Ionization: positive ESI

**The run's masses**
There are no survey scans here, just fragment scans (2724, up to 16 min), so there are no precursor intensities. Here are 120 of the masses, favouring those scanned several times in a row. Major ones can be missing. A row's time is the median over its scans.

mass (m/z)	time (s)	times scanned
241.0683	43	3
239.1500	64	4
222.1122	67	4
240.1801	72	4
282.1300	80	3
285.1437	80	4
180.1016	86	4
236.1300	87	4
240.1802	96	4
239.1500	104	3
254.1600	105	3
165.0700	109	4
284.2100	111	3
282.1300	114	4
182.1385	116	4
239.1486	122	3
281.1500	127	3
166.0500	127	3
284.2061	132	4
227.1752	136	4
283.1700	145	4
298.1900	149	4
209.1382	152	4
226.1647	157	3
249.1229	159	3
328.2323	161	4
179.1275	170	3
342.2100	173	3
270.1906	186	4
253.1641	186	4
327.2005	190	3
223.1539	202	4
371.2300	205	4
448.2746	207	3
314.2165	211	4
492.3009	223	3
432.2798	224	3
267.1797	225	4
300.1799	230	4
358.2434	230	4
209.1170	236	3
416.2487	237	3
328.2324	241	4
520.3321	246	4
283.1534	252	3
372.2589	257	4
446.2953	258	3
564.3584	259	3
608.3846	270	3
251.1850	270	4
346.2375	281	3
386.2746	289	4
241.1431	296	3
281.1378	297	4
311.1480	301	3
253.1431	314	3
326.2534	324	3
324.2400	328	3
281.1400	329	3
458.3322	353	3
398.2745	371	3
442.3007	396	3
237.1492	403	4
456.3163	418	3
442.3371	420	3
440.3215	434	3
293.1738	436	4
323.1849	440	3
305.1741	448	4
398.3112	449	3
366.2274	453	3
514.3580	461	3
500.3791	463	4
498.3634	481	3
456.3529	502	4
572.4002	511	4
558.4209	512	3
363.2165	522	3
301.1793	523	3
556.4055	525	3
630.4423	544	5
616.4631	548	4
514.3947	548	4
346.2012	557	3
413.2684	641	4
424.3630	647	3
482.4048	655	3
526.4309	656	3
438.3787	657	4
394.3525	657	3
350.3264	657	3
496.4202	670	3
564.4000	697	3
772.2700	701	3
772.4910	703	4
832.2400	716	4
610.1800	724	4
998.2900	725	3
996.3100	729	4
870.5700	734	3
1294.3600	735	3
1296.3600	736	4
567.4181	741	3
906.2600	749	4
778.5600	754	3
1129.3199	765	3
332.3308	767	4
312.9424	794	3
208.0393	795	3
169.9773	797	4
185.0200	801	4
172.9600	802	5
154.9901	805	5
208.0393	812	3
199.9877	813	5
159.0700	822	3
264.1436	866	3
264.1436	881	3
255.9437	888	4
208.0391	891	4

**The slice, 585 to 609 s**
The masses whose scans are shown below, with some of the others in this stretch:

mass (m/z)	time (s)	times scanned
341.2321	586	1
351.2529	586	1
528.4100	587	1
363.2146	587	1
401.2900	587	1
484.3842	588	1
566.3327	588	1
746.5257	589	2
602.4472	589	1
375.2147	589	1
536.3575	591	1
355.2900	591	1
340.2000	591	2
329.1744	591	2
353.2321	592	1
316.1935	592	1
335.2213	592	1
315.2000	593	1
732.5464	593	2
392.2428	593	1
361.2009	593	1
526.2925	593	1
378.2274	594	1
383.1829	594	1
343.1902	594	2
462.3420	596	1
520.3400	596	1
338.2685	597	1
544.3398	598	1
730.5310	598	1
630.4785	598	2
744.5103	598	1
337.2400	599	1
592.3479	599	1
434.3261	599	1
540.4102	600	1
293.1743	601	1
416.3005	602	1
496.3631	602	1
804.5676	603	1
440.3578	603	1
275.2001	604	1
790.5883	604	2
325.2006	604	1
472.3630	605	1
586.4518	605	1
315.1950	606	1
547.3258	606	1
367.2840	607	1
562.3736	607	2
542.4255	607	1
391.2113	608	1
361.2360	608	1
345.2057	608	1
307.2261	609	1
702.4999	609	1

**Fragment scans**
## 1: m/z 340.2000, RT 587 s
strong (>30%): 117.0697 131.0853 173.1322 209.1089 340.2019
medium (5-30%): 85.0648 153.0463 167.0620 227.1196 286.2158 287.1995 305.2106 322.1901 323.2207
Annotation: Mass differences fit H2O to 322.1901. Small ions: 173.1322 C13H17+, 131.0853 C10H11+, 117.0697 C9H9+, 85.0648 C5H9O+. Formula: undetermined. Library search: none.

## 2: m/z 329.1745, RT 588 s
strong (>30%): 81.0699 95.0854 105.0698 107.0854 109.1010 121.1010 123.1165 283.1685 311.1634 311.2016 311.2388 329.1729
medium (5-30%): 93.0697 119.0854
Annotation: Composition C20H25O4+; not identified further. (p = 0.99).
Peak assignments:
- m/z 81.0699 C6H9+
- m/z 93.0697 C7H9+
- m/z 95.0854 C7H11+
- m/z 105.0698 C8H9+
- m/z 107.0854 C8H11+
- m/z 109.1010 C8H13+
- m/z 119.0854 C9H11+
- m/z 123.1165 C9H15+
- m/z 283.1685 C19H23O2+ (CH2O2 lost)
- m/z 311.1634 C20H23O3+ (H2O lost)
- m/z 329.1729 precursor

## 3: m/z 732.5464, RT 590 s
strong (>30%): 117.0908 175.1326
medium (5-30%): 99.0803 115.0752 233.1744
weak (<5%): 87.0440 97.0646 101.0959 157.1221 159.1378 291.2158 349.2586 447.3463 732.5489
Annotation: Likely PPG (12), CC(O)COC(C)COC(C)COC(C)COC(C)COC(C)COC(C)COC(C)COC(C)COC(C)COC(C)COC(C)CO (C36H74O13, [M+NH4]+). (p = 0.89).
Peak assignments:
- m/z 99.0803 C6H11O+
- m/z 101.0959 C6H13O+
- m/z 115.0752 C6H11O2+
- m/z 117.0908 C6H13O2+
- m/z 175.1326 C9H19O3+
- m/z 233.1744 C12H25O4+
- m/z 732.5489 precursor
Candidates for C36H74O13 [M+NH4]+, with the chance of each:
- PPG (12), CC(O)COC(C)COC(C)COC(C)COC(C)COC(C)COC(C)COC(C)COC(C)COC(C)COC(C)COC(C)CO (89%)
- none of these (11%)

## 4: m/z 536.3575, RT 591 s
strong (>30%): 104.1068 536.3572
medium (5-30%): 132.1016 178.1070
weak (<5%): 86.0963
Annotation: Composition C30H50NO7+; not identified further. This scan alone may not settle the call. (p = 0.97).
Peak assignments:
- m/z 86.0963 C5H12N+
- m/z 104.1068 C5H14NO+
- m/z 132.1016 C6H14NO2+
- m/z 178.1070 C7H16NO4+
- m/z 536.3572 precursor

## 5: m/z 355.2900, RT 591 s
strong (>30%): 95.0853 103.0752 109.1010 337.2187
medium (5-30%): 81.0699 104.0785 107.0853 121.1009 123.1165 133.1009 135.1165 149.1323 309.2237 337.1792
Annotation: Small ions: 149.1323 C11H17+, 135.1165 C10H15+, 123.1165 C9H15+, 109.1010 C8H13+, 107.0853 C8H11+, 103.0752 C5H11O2+, 95.0853 C7H11+, 81.0699 C6H9+. Formula: undetermined. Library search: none.

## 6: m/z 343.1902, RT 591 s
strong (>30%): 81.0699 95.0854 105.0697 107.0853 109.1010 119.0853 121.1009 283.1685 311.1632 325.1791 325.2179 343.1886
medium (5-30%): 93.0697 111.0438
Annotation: Composition C21H27O4+; not identified further. (p = 0.99).
Peak assignments:
- m/z 81.0699 C6H9+
- m/z 93.0697 C7H9+
- m/z 95.0854 C7H11+
- m/z 105.0697 C8H9+
- m/z 107.0853 C8H11+
- m/z 109.1010 C8H13+
- m/z 111.0438 C6H7O2+
- m/z 119.0853 C9H11+
- m/z 283.1685 C19H23O2+ (C2H4O2 lost)
- m/z 311.1632 C20H23O3+ (CH4O lost)
- m/z 325.1791 C21H25O3+ (H2O lost)
- m/z 343.1886 precursor

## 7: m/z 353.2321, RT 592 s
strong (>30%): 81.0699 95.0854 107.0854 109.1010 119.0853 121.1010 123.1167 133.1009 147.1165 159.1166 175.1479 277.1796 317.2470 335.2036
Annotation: Ion C20H33O5+, likely [M+H]+ of C20H32O5; structure open. This scan alone may not settle the call. (p = 0.83).
Peak assignments:
- m/z 81.0699 C6H9+
- m/z 95.0854 C7H11+
- m/z 107.0854 C8H11+
- m/z 109.1010 C8H13+
- m/z 119.0853 C9H11+
- m/z 123.1167 C9H15+
- m/z 175.1479 C13H19+ (C7H14O5 lost)
- m/z 277.1796 C17H25O3+ (C3H8O2 lost)

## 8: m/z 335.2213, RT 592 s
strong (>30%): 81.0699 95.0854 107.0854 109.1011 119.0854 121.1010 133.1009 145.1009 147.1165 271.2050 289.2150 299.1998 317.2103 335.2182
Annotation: Level 3: C20H30O4 | [M+H]+ | C=CC1(C)CC(O)C2(CCC3C(C)(C(=O)O)CCCC3(C)C2=O)C1 or isomer.
Peak assignments:
- m/z 107.0854 C8H11+
- m/z 109.1011 C8H13+
- m/z 119.0854 C9H11+
- m/z 271.2050 C19H27O+ (CH2O2 + H2O lost)
- m/z 289.2150 C19H29O2+ (CH2O2 lost)
- m/z 299.1998 C20H27O2+ (2 H2O lost)
- m/z 317.2103 C20H29O3+ (H2O lost)
- m/z 335.2182 precursor

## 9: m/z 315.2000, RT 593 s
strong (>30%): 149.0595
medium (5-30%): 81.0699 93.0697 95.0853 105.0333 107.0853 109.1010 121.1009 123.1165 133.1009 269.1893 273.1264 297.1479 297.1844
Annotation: Probably not a sample metabolite as such: calcium adduct ion, CaC16H34NCl+. (p = 0.51)

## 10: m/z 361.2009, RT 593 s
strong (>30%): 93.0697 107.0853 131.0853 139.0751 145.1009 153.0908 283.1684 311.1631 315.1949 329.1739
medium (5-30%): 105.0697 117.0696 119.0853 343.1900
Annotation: Composition C21H29O5+; not identified further. (p = 1.00).
Peak assignments:
- m/z 93.0697 C7H9+
- m/z 105.0697 C8H9+
- m/z 107.0853 C8H11+
- m/z 117.0696 C9H9+
- m/z 119.0853 C9H11+
- m/z 131.0853 C10H11+
- m/z 139.0751 C8H11O2+
- m/z 153.0908 C9H13O2+
- m/z 283.1684 C19H23O2+ (C2H6O3 lost)
- m/z 311.1631 C20H23O3+
- m/z 315.1949 C20H27O3+ (CH2O2 lost)
- m/z 329.1739 C20H25O4+ (CH4O lost)
- m/z 343.1900 C21H27O4+ (H2O lost)

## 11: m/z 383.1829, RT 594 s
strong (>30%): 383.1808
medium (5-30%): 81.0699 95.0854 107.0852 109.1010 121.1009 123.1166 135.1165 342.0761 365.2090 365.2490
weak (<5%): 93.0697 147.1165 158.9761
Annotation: Ion C21H28NaO5+, likely [M+Na]+ of C21H28O5; structure open. (p = 0.85).
Peak assignments:
- m/z 81.0699 C6H9+
- m/z 93.0697 C7H9+
- m/z 95.0854 C7H11+
- m/z 107.0852 C8H11+
- m/z 109.1010 C8H13+
- m/z 123.1166 C9H15+
- m/z 135.1165 C10H15+
- m/z 383.1808 precursor

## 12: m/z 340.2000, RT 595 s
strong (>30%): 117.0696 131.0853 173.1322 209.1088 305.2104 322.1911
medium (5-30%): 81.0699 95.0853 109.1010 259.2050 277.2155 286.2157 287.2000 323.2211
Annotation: Small ions: 173.1322 C13H17+, 131.0853 C10H11+, 117.0696 C9H9+, 109.1010 C8H13+, 95.0853 C7H11+, 81.0699 C6H9+. Formula: undetermined. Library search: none.

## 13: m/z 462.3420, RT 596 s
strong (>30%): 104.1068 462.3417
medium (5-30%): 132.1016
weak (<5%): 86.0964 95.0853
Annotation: Tentatively LDGCC 14:0, CCCCCCCCCCCCCC(=O)OCC(O)COC(OCC[N+](C)(C)C)C(=O)[O-] or a related isomer (C24H47NO7, [M+H]+). (p = 0.63).
Peak assignments:
- m/z 104.1068 C5H14NO+
- m/z 132.1016 C6H14NO2+
- m/z 462.3417 precursor

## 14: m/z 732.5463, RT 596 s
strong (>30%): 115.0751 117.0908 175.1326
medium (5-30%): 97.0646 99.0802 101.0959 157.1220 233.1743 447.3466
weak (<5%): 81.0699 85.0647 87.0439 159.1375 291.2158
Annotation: Tentatively PPG (12), CC(O)COC(C)COC(C)COC(C)COC(C)COC(C)COC(C)COC(C)COC(C)COC(C)COC(C)COC(C)CO (C36H74O13, [M+NH4]+). (p = 0.68). Class: Organooxygen compounds.
Peak assignments:
- m/z 97.0646 C6H9O+
- m/z 99.0802 C6H11O+
- m/z 101.0959 C6H13O+
- m/z 115.0751 C6H11O2+
- m/z 117.0908 C6H13O2+
- m/z 157.1220 C9H17O2+
- m/z 175.1326 C9H19O3+
- m/z 233.1743 C12H25O4+
Candidates for C36H74O13 [M+NH4]+, with the chance of each:
- PPG (12), CC(O)COC(C)COC(C)COC(C)COC(C)COC(C)COC(C)COC(C)COC(C)COC(C)COC(C)COC(C)CO (68%)
- OCCCOCCCOCCCOCCCOCCCOCCCOCCCOCCCOCCCOCCCOCCCOCCCO (5%)
- none of these (27%)

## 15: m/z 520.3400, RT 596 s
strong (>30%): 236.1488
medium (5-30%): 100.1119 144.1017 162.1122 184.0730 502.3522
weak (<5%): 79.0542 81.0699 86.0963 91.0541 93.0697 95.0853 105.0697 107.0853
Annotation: Ion C26H51NO7P+, likely [M+H]+ of C26H50NO7P; structure open.

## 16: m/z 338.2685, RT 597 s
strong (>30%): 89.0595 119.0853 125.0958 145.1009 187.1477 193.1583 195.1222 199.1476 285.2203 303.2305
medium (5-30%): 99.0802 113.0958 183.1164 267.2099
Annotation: Ion C20H36NO3+, likely [M+NH4]+ of C20H32O3; structure open. (p = 0.98).
Peak assignments:
- m/z 99.0802 C6H11O+
- m/z 113.0958 C7H13O+
- m/z 119.0853 C9H11+
- m/z 125.0958 C8H13O+
- m/z 183.1164 C14H15+
- m/z 193.1583 C13H21O+ (C7H15NO2 lost)
- m/z 267.2099 C20H27+
- m/z 285.2203 C20H29O+ (2 H2O + NH3 lost)
- m/z 303.2305 C20H31O2+ (H2O + NH3 lost)

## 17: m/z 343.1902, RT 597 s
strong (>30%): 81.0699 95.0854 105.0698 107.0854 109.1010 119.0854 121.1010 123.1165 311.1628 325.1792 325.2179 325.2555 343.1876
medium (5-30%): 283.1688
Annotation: Mass differences fit H2O to 325.1792, CH4O to 311.1628, C2H4O2 to 283.1688. Small ions: 123.1165 C9H15+, 119.0854 C9H11+, 109.1010 C8H13+, 107.0854 C8H11+, 105.0698 C8H9+, 95.0854 C7H11+, 81.0699 C6H9+. Formula: undetermined. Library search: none.

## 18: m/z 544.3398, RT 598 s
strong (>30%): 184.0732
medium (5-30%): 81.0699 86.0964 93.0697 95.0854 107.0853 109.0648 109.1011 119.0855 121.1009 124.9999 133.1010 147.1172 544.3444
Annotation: lysophosphatidylcholine; LPC 20:4; C28H50NO7P; [M+H]+.
Peak assignments:
- m/z 81.0699 C6H9+
- m/z 86.0964 C5H12N+
- m/z 93.0697 C7H9+
- m/z 95.0854 C7H11+
- m/z 107.0853 C8H11+
- m/z 109.0648 C7H9O+
- m/z 109.1011 C8H13+
- m/z 119.0855 C9H11+
- m/z 124.9999 C2H6O4P+
- m/z 184.0732 C5H15NO4P+
- m/z 544.3444 precursor

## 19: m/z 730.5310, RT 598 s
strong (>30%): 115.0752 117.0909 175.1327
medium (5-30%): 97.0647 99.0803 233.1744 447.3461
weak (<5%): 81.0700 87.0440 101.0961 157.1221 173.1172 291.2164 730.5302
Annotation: Ion C36H76NO13+, likely [M+NH4]+ of C36H72O13; structure open. (p = 0.77).
Peak assignments:
- m/z 87.0440 C4H7O2+
- m/z 97.0647 C6H9O+
- m/z 99.0803 C6H11O+
- m/z 101.0961 C6H13O+
- m/z 115.0752 C6H11O2+
- m/z 117.0909 C6H13O2+
- m/z 175.1327 C9H19O3+
- m/z 233.1744 C12H25O4+
- m/z 730.5302 precursor
Candidates for C36H72O13 [M+NH4]+, with the chance of each:
- CC(O)COC(C)COC(C)COC(C)COC(C)COC(C)COC(C)COC(C)COC(C)COC(C)COC(C)COCC1CO1 (in silico) (11%)
- none of these (89%)

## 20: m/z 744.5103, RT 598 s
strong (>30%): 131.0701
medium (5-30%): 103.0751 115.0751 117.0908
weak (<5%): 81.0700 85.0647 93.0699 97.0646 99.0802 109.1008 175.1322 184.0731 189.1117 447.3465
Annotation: Ranked ion formulas (unconfirmed): C36H74NO14+ 0.64. The first would be C36H70O14 as [M+NH4]+. Under C36H74NO14+: assigned ions: 189.1117 C9H17O4+, 131.0701 C6H11O3+, 117.0908 C6H13O2+, 115.0751 C6H11O2+, 103.0751 C5H11O2+, 97.0646 C6H9O+. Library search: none.

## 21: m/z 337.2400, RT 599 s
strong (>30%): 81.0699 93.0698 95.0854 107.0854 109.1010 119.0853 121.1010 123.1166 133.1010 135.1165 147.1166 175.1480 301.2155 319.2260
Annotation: Small ions: 135.1165 C10H15+, 123.1166 C9H15+, 119.0853 C9H11+, 109.1010 C8H13+, 107.0854 C8H11+, 95.0854 C7H11+, 93.0698 C7H9+, 81.0699 C6H9+. Formula: undetermined. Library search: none.

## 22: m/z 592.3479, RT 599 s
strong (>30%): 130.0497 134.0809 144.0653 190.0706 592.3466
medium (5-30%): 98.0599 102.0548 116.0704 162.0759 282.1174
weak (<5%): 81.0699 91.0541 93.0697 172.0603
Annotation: Best ion formula, uncertain: C32H50NO9+. This scan alone may not settle the call. (p = 0.74).
Peak assignments:
- m/z 98.0599 C5H8NO+
- m/z 102.0548 C4H8NO2+
- m/z 116.0704 C5H10NO2+
- m/z 130.0497 C5H8NO3+
- m/z 134.0809 C5H12NO3+
- m/z 144.0653 C6H10NO3+
- m/z 162.0759 C6H12NO4+
- m/z 190.0706 C7H12NO5+
- m/z 282.1174 C10H20NO8+
- m/z 592.3466 precursor

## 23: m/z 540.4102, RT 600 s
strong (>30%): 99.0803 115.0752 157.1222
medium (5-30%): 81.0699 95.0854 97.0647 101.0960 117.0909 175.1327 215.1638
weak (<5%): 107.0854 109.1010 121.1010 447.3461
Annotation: Ion C27H58NO9+, likely [M+NH4]+ of C27H54O9; structure open. (p = 0.95). Class: Organooxygen compounds.
Peak assignments:
- m/z 81.0699 C6H9+
- m/z 95.0854 C7H11+
- m/z 97.0647 C6H9O+
- m/z 99.0803 C6H11O+
- m/z 101.0960 C6H13O+
- m/z 107.0854 C8H11+
- m/z 109.1010 C8H13+
- m/z 115.0752 C6H11O2+
- m/z 117.0909 C6H13O2+
- m/z 157.1222 C9H17O2+
- m/z 175.1327 C9H19O3+
- m/z 215.1638 C12H23O3+
Candidates for C27H54O9 [M+NH4]+, with the chance of each:
- C=CCOCC(C)OCC(C)OCC(C)OCC(C)OCC(C)OCC(C)OCC(C)OCC(C)O (in silico) (20%)
- none of these (80%)

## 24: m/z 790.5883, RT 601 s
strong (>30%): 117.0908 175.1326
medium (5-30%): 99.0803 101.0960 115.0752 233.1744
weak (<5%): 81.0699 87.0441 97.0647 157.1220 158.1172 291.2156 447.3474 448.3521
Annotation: Likely CC(O)COC(C)COC(C)COC(C)COC(C)COC(C)COC(C)COC(C)COC(C)COC(C)COC(C)COC(C)COC(C)CO (C39H80O14, [M+NH4]+). (p = 0.76).
Peak assignments:
- m/z 99.0803 C6H11O+
- m/z 101.0960 C6H13O+
- m/z 115.0752 C6H11O2+
- m/z 117.0908 C6H13O2+
- m/z 175.1326 C9H19O3+
- m/z 233.1744 C12H25O4+
Candidates for C39H80O14 [M+NH4]+, with the chance of each:
- CC(O)COC(C)COC(C)COC(C)COC(C)COC(C)COC(C)COC(C)COC(C)COC(C)COC(C)COC(C)COC(C)CO (76%)
- none of these (24%)

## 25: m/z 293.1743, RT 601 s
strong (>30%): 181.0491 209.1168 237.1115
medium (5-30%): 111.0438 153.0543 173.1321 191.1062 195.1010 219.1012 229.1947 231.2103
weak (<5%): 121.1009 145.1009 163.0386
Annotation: Ion C17H25O4+, likely [M+H]+ of C17H24O4; structure open. (p = 0.81).
Peak assignments:
- m/z 111.0438 C6H7O2+ (C11H18O2 lost)
- m/z 153.0543 C8H9O3+ (C9H16O lost)
- m/z 163.0386 C9H7O3+ (C8H18O lost)
- m/z 173.1321 C13H17+ (C4H8O4 lost)
- m/z 181.0491 C9H9O4+ (C8H16 lost)
- m/z 191.1062 C12H15O2+ (C5H10O2 lost)
- m/z 195.1010 C11H15O3+ (C6H10O lost)
- m/z 209.1168 C12H17O3+ (C5H8O lost)
- m/z 219.1012 C13H15O3+ (C4H10O lost)
- m/z 237.1115 C13H17O4+ (C4H8 lost)

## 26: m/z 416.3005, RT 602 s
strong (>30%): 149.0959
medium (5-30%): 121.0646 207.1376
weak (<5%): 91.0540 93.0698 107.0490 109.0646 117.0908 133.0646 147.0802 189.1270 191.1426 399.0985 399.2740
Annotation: Best ion formula, uncertain: C22H42NO6+. (p = 0.67).
Peak assignments:
- m/z 121.0646 C8H9O+
- m/z 147.0802 C10H11O+
- m/z 149.0959 C10H13O+
- m/z 207.1376 C13H19O2+

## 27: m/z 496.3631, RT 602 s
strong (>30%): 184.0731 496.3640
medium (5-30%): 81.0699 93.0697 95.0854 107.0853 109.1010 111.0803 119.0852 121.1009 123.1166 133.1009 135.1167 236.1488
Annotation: lyso-DGTS or lyso-DGTA betaine lipid; LDGTS 18:3; C28H49NO6; [M+H]+.
Peak assignments:
- m/z 81.0699 C6H9+
- m/z 93.0697 C7H9+
- m/z 95.0854 C7H11+
- m/z 107.0853 C8H11+
- m/z 109.1010 C8H13+
- m/z 111.0803 C7H11O+
- m/z 119.0852 C9H11+
- m/z 123.1166 C9H15+
- m/z 135.1167 C10H15+
- m/z 236.1488 C10H22NO5+
- m/z 496.3640 precursor

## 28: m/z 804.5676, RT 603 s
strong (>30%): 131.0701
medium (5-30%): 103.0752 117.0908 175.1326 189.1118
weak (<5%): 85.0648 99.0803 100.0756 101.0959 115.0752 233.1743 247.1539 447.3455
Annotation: Ion C39H82NO15+, likely [M+NH4]+ of C39H78O15; structure open. (p = 0.77).
Peak assignments:
- m/z 103.0752 C5H11O2+
- m/z 117.0908 C6H13O2+
- m/z 131.0701 C6H11O3+
- m/z 175.1326 C9H19O3+
- m/z 189.1118 C9H17O4+
Candidates for C39H78O15 [M+NH4]+, with the chance of each:
- CC(O)COC(C)COC(C)COC(C)COC(C)COC(C)COC(C)COC(C)COC(C)COC(C)COC(C)COC(C)COC(C)C(=O)O (in silico) (7%)
- CC(O)COC(C)COC(C)COC(C)COC(C)COC(C)COC(C)COC(C)COC(C)COC(C)COC(C)COC(C)COCCC(=O)O (6%)
- none of these (87%)

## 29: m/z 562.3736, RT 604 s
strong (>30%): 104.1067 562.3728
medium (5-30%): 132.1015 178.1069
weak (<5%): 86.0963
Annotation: Tentatively LDGCC 22:6, CCC=CCC=CCC=CCC=CCC=CCC=CCCC(=O)OCC(O)COC(OCC[N+](C)(C)C)C(=O)[O-] or a related isomer (C32H51NO7, [M+H]+). (p = 0.66).
Peak assignments:
- m/z 86.0963 C5H12N+
- m/z 104.1067 C5H14NO+
- m/z 132.1015 C6H14NO2+
- m/z 178.1069 C7H16NO4+
- m/z 562.3728 precursor

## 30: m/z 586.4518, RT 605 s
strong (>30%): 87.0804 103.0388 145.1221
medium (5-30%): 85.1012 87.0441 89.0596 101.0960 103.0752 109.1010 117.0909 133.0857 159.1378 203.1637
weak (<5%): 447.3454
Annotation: Ion C29H64NO10+, likely [M+NH4]+ of C29H60O10; structure open. (p = 0.94).
Peak assignments:
- m/z 85.1012 C6H13+
- m/z 87.0441 C4H7O2+
- m/z 87.0804 C5H11O+
- m/z 89.0596 C4H9O2+
- m/z 101.0960 C6H13O+
- m/z 103.0388 C4H7O3+
- m/z 103.0752 C5H11O2+
- m/z 109.1010 C8H13+
- m/z 117.0909 C6H13O2+
- m/z 145.1221 C8H17O2+
- m/z 159.1378 C9H19O2+
- m/z 203.1637 C11H23O3+

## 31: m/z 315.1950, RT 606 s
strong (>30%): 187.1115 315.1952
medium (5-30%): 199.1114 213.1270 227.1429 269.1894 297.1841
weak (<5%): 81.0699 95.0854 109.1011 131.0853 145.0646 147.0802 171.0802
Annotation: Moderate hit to 1,4a-dimethyl-9-oxo-7-propan-2-yl-3,4,10,10a-tetrahydro-2H-phenanthrene-1-carboxylic acid, CC(C)c1ccc2c(c1)C(=O)CC1C(C)(C(=O)O)CCCC21C; C20H26O3 as [M+H]+. The formula is firmer than the structure.
Peak assignments:
- m/z 131.0853 C10H11+ (C10H16O3 lost)
- m/z 145.0646 C10H9O+ (C10H18O2 lost)
- m/z 147.0802 C10H11O+ (C10H16O2 lost)
- m/z 171.0802 C12H11O+ (C8H16O2 lost)
- m/z 187.1115 C13H15O+ (C7H12O2 lost)
- m/z 199.1114 C14H15O+ (C6H12O2 lost)
- m/z 213.1270 C15H17O+ (C5H10O2 lost)
- m/z 227.1429 C16H19O+ (C4H8O2 lost)
- m/z 269.1894 C19H25O+ (CH2O2 lost)
- m/z 315.1952 precursor

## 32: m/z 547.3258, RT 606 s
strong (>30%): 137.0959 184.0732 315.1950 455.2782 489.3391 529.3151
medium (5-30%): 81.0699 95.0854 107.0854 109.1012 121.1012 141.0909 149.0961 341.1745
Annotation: Precursor ion composition C31H47O8+; no structure assigned.
Peak assignments:
- m/z 81.0699 C6H9+
- m/z 95.0854 C7H11+
- m/z 107.0854 C8H11+
- m/z 109.1012 C8H13+
- m/z 137.0959 C9H13O+
- m/z 141.0909 C8H13O2+
- m/z 149.0961 C10H13O+
- m/z 315.1950 C20H27O3+
- m/z 341.1745 C21H25O4+
- m/z 455.2782 C28H39O5+ (C3H8O3 lost)
- m/z 529.3151 C31H45O7+ (H2O lost)

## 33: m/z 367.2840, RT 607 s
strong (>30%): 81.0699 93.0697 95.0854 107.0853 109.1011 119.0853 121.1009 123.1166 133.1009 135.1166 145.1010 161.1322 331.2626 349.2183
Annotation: Composition C22H39O4+; not identified further. (p = 0.99).
Peak assignments:
- m/z 81.0699 C6H9+
- m/z 93.0697 C7H9+
- m/z 95.0854 C7H11+
- m/z 107.0853 C8H11+
- m/z 109.1011 C8H13+
- m/z 119.0853 C9H11+
- m/z 123.1166 C9H15+
- m/z 135.1166 C10H15+
- m/z 161.1322 C12H17+
- m/z 331.2626 C22H35O2+ (2 H2O lost)

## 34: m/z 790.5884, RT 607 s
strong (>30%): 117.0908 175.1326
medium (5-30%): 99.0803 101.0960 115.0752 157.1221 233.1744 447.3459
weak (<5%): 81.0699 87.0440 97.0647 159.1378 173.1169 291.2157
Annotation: Likely CC(O)COC(C)COC(C)COC(C)COC(C)COC(C)COC(C)COC(C)COC(C)COC(C)COC(C)COC(C)COC(C)CO (C39H80O14, [M+NH4]+). (p = 0.76). Class: Organooxygen compounds.
Peak assignments:
- m/z 87.0440 C4H7O2+
- m/z 97.0647 C6H9O+
- m/z 99.0803 C6H11O+
- m/z 101.0960 C6H13O+
- m/z 115.0752 C6H11O2+
- m/z 117.0908 C6H13O2+
- m/z 157.1221 C9H17O2+
- m/z 175.1326 C9H19O3+
- m/z 233.1744 C12H25O4+
Candidates for C39H80O14 [M+NH4]+, with the chance of each:
- CC(O)COC(C)COC(C)COC(C)COC(C)COC(C)COC(C)COC(C)COC(C)COC(C)COC(C)COC(C)COC(C)CO (76%)
- none of these (24%)

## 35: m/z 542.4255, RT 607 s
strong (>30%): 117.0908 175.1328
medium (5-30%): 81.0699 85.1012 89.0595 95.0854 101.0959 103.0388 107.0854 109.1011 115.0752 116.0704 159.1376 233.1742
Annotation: Ion C27H60NO9+, likely [M+NH4]+ of C27H56O9; structure open. (p = 0.92). Class: Organooxygen compounds.
Peak assignments:
- m/z 81.0699 C6H9+
- m/z 85.1012 C6H13+
- m/z 89.0595 C4H9O2+
- m/z 95.0854 C7H11+
- m/z 101.0959 C6H13O+
- m/z 103.0388 C4H7O3+
- m/z 107.0854 C8H11+
- m/z 109.1011 C8H13+
- m/z 115.0752 C6H11O2+
- m/z 117.0908 C6H13O2+
- m/z 159.1376 C9H19O2+
- m/z 175.1328 C9H19O3+
- m/z 233.1742 C12H25O4+
Candidates for C27H56O9 [M+NH4]+, with the chance of each:
- CCCOC(C)COC(C)COC(C)COC(C)COC(C)COC(C)COC(C)COC(C)CO (17%)
- CC(O)COC(C)COC(C)COC(C)COC(C)COC(C)COC(C)COC(C)COC(C)C (in silico) (10%)
- none of these (73%)

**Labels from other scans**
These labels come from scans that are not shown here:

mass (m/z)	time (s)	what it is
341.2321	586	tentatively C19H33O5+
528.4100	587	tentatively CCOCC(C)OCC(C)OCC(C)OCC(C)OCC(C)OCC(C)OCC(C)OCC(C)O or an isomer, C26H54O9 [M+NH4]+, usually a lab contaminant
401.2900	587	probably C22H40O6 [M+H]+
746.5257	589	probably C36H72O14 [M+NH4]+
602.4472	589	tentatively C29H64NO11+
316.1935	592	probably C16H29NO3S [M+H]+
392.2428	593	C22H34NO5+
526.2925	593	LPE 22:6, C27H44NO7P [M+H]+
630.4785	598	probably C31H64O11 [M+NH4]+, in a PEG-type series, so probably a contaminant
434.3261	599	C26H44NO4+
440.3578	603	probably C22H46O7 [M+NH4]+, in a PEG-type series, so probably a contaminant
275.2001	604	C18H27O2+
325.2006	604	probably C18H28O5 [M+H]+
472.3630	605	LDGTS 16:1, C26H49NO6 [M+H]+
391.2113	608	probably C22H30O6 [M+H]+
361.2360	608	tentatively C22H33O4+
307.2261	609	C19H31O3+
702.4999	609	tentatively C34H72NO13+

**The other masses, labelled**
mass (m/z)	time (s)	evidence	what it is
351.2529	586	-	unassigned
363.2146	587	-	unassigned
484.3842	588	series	likely a PEG-type polymer or detergent, in a series with steps of C2H4O
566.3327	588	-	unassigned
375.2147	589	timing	probably [M+Na]+ of the molecule that gives 353.2321 (C20H32O5)
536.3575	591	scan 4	probably C30H50NO7+
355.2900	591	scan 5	unassigned
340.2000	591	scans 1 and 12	unassigned
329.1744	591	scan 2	C20H25O4+
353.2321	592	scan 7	probably C20H32O5 [M+H]+
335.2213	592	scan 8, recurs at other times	tentatively C=CC1(C)CC(O)C2(CCC3C(C)(C(=O)O)CCCC3(C)C2=O)C1 or an isomer, C20H30O4 [M+H]+ (perhaps background, or a peak's tail)
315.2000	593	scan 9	probably a calcium adduct ion
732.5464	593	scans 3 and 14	likely PPG (12), C36H74O13 [M+NH4]+, usually a lab contaminant
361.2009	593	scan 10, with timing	probably [M+H]+ of the molecule that gives 383.1829 (C21H28O5)
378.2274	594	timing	probably [M+NH4]+ of the molecule that gives 383.1829 (C21H28O5)
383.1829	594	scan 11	probably C21H28O5 [M+Na]+
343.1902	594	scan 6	C21H27O4+
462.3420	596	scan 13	tentatively LDGCC 14:0 or an isomer, C24H47NO7 [M+H]+
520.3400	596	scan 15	probably C26H50NO7P [M+H]+
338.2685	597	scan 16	probably C20H32O3 [M+NH4]+
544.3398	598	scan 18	LPC 20:4, C28H50NO7P [M+H]+
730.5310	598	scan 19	probably C36H72O13 [M+NH4]+
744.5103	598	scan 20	unassigned
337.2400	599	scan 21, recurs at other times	unassigned (perhaps background, or a peak's tail)
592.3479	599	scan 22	tentatively C32H50NO9+
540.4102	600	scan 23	probably C27H54O9 [M+NH4]+
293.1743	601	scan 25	probably C17H24O4 [M+H]+
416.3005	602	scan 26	tentatively C22H42NO6+
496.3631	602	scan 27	LDGTS 18:3, C28H49NO6 [M+H]+
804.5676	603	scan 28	probably C39H78O15 [M+NH4]+
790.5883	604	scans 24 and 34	likely CC(O)COC(C)COC(C)COC(C)COC(C)COC(C)COC(C)COC(C)COC(C)COC(C)COC(C)COC(C)COC(C)CO, C39H80O14 [M+NH4]+, usually a lab contaminant
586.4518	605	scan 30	probably C29H60O10 [M+NH4]+, in a PEG-type series, so probably a contaminant
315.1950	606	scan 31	tentatively 1,4a-dimethyl-9-oxo-7-propan-2-yl-3,4,10,10a-tetrahydro-2H-phenanthrene-1-carboxylic acid or an isomer, C20H26O3 [M+H]+
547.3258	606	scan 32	C31H47O8+
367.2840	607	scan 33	C22H39O4+
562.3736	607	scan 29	tentatively LDGCC 22:6 or an isomer, C32H51NO7 [M+H]+
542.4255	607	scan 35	probably C27H56O9 [M+NH4]+, in a PEG-type series, so probably a contaminant
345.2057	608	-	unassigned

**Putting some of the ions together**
- At 592 s, 2 masses probably come from one molecule, C20H32O5: 353.2321 [M+H]+ and 375.2147 [M+Na]+.
- At 594 s, 3 masses probably come from one molecule, C21H28O5: 383.1829 [M+Na]+, 361.2009 [M+H]+ and 378.2274 [M+NH4]+.